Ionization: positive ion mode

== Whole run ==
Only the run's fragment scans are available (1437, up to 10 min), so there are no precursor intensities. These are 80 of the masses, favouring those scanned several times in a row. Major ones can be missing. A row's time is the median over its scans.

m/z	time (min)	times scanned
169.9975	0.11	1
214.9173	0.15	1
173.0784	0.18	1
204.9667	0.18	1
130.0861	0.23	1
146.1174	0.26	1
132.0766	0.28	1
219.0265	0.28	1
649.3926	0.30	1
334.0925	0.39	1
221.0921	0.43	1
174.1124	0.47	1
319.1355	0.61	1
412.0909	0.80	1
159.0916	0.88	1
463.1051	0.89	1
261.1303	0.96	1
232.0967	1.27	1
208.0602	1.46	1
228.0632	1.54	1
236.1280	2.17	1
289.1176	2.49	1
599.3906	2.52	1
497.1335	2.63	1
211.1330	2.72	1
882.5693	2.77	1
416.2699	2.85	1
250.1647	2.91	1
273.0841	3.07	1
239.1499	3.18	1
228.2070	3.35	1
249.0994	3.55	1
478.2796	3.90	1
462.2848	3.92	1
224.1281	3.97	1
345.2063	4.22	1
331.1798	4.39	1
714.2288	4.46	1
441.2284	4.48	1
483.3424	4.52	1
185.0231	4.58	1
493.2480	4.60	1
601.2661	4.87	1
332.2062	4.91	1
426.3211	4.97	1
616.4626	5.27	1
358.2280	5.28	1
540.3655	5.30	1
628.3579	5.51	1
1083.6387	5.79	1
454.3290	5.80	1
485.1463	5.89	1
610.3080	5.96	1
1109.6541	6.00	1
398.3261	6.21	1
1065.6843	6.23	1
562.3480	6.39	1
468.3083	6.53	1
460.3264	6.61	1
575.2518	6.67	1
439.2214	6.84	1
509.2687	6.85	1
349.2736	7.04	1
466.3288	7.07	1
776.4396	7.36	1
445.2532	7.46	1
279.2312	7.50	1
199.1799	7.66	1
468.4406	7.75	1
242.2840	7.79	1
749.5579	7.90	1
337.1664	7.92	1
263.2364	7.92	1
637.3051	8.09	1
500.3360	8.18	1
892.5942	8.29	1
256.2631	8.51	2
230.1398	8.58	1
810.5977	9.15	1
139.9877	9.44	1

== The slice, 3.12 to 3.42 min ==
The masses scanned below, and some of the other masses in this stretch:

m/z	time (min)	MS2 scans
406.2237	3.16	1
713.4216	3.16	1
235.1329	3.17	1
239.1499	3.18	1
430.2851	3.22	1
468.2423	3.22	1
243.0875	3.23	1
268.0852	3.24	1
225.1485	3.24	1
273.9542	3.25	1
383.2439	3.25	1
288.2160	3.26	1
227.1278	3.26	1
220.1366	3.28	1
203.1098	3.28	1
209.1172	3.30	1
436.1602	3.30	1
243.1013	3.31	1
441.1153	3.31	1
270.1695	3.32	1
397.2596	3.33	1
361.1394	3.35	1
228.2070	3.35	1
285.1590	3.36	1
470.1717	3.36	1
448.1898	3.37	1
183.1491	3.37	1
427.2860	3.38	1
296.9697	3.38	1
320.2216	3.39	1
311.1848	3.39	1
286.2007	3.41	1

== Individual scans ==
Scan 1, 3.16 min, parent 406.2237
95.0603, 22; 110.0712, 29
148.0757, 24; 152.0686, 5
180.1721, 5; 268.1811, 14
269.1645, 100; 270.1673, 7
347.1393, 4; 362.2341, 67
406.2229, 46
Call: Losses from the precursor: CO2 to 362.2341. Small ions: 110.0712 C5H8N3+, 95.0603 C5H7N2+. Ranked ion formulas (unconfirmed): C23H28N5O2+, score 0.67. Top candidate: [M+H]+ of C23H27N5O2.

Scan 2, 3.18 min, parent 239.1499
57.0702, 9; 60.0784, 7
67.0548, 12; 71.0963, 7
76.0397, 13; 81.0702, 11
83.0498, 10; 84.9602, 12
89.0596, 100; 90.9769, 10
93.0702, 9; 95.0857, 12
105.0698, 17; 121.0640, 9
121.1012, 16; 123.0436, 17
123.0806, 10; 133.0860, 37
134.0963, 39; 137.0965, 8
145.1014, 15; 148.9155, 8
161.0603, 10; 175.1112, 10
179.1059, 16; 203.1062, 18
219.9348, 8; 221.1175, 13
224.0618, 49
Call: Small ions: 134.0963 C9H12N+, 133.0860 C6H13O3+, 105.0698 C8H9+, 89.0596 C4H9O2+, 76.0397 C2H6NO2+.

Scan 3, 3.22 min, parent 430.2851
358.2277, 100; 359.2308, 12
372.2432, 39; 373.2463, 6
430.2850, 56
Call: Ion formula probably C28H36N3O+.

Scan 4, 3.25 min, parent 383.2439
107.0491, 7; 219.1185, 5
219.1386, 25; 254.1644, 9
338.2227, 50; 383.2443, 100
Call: Losses from the precursor: CH3NO to 338.2227. Small ions: 107.0491 C7H7O+. Ranked ion formulas (unconfirmed): C22H31N4O2+, score 0.48.

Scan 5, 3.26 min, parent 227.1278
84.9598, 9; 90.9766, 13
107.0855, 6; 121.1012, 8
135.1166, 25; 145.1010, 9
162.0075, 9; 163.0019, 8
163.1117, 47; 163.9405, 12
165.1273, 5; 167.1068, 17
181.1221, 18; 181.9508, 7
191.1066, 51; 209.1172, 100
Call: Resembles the [M+H]+ spectrum of Loliolide (CC1(C)CC(O)CC2(C)OC(=O)C=C12, m/z 197.1172); the precursor differs by +CH2O. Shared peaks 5, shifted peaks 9. Ion C12H19O4+, neutral C12H18O4. Treat the relationship as a lead only.

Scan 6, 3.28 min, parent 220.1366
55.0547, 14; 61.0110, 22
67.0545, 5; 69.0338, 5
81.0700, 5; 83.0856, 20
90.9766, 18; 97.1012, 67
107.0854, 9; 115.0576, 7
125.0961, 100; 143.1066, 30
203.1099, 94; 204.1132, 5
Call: Ion formula C10H22NO2S+; adduct and structure open. Class: Lactones.

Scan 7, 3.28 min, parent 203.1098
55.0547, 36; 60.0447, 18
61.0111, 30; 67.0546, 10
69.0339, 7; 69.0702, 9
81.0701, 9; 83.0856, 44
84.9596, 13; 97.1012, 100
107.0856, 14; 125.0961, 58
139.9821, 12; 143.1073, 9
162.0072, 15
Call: Ion formula C10H19O2S+; adduct and structure open.

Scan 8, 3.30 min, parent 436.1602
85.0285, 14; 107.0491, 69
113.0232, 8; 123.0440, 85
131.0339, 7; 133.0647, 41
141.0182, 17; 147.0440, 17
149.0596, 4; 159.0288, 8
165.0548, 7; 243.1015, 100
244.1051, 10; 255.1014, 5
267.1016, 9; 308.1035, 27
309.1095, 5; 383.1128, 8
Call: C21H26NO9+; most likely C21H22O9 as [M+NH4]+. No structure assigned. Class: Isoflavonoids.
Structure candidates for C21H22O9 [M+NH4]+, most likely first: Equol 7-O-glucuronide, O=C(O)C1OC(Oc2ccc3c(c2)OCC(c2ccc(O)cc2)C3)C(O)C(O)C1O (27%) | Equol 4'-O-glucuronide, O=C(O)C1OC(Oc2ccc(C3COc4cc(O)ccc4C3)cc2)C(O)C(O)C1O (9%) | other (64%)

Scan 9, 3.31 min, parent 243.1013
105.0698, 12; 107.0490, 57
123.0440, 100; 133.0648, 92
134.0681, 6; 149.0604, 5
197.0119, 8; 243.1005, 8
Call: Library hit: Equol; C15H14O3; [M+H]+; Oc1ccc(C2COc3cc(O)ccc3C2)cc1. (Phenylpropanoids and polyketides > Isoflavonoids)

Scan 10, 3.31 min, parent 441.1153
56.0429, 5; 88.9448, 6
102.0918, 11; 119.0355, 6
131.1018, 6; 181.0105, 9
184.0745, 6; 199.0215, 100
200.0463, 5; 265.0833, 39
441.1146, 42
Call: Appears at about the same time as scan 8, and the two masses fit one molecule, C21H22O9, as [M+NH4]+ there and [M+Na]+ here. That would make the ion C21H22NaO9+.
Structure candidates for C21H22O9 [M+Na]+, most likely first: Equol 4'-O-glucuronide, O=C(O)C1OC(Oc2ccc(C3COc4cc(O)ccc4C3)cc2)C(O)C(O)C1O (12%) | Equol 7-O-glucuronide, O=C(O)C1OC(Oc2ccc3c(c2)OCC(c2ccc(O)cc2)C3)C(O)C(O)C1O (10%) | other (78%)

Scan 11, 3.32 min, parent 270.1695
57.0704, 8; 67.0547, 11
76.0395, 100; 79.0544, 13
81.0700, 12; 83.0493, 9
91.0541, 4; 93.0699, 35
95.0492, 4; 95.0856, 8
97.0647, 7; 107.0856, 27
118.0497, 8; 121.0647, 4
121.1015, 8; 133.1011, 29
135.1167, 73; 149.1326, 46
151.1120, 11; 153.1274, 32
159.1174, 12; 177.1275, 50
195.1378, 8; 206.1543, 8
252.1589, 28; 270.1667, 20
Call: C14H24NO4+; most likely C14H23NO4 as [M+H]+. No structure assigned. Class: Carboxylic acids and derivatives.
Structure candidates for C14H23NO4 [M+H]+, most likely first: CCCCCC1C(=O)CCC1CC(=O)NCC(=O)O (in silico) (12%) | other (88%)

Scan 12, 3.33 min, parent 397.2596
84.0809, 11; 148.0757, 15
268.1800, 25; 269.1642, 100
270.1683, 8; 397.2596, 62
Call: Small ions: 84.0809 C5H10N+. Ranked ion formulas (unconfirmed): C23H33N4O2+, score 0.66. Top candidate: [M+H]+ of C23H32N4O2.

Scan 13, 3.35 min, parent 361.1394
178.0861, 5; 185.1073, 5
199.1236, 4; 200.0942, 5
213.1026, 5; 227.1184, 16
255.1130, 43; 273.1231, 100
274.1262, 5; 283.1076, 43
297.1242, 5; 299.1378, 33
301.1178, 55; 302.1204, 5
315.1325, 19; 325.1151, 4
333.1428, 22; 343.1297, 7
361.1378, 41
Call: C18H21N2O6+; most likely C18H20N2O6 as [M+H]+. No structure assigned.

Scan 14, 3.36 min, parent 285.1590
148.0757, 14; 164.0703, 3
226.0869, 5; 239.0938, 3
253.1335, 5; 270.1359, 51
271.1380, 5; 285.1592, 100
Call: Ranked ion formulas (unconfirmed): C17H21N2O2+, score 0.90. Top candidate: [M+H]+ of C17H20N2O2.

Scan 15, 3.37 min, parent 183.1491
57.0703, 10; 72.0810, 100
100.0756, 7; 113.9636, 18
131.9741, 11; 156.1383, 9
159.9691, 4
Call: Ion formula C10H19N2O+; adduct and structure open.

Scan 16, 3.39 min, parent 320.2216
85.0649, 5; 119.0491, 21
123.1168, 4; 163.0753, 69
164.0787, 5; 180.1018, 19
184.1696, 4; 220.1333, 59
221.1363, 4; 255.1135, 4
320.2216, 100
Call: C19H30NO3+; most likely C19H29NO3 as [M+H]+. No structure assigned. Class: Benzene and substituted derivatives.
Structure candidates for C19H29NO3 [M+H]+, most likely first: Cc1ccc(C(=O)OCCN2C(C)(C)CC(O)CC2(C)C)cc1 (in silico) (15%) | other (85%)

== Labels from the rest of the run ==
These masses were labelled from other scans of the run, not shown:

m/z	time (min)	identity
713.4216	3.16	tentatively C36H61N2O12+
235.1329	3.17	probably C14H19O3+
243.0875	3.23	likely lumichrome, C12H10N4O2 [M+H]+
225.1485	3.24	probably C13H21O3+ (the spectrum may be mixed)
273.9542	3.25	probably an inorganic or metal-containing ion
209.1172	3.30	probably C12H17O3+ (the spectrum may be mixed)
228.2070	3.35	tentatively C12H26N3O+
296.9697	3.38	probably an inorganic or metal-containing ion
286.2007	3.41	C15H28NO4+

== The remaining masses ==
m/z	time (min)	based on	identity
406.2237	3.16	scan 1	unknown
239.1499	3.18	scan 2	unknown
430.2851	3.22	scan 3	tentatively C28H36N3O+
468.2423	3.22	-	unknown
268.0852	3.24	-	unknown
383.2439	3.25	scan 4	unknown
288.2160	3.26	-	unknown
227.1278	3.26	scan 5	probably C12H18O4 [M+H]+
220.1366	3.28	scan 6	C10H22NO2S+
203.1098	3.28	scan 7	C10H19O2S+
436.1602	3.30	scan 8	probably C21H22O9 [M+NH4]+
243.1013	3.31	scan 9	putatively Equol, C15H14O3 [M+H]+
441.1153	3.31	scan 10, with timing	probably [M+Na]+ of the molecule that gives 436.1602 (C21H22O9)
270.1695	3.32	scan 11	probably C14H23NO4 [M+H]+
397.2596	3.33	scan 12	unknown
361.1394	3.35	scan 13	probably C18H20N2O6 [M+H]+
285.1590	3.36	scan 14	unknown
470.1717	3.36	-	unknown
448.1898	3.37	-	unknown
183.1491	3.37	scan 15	C10H19N2O+
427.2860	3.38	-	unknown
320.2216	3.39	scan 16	probably C19H29NO3 [M+H]+
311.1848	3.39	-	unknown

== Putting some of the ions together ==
- At 3.30 min, 2 masses probably come from one molecule, C21H22O9: 436.1602 [M+NH4]+ and 441.1153 [M+Na]+.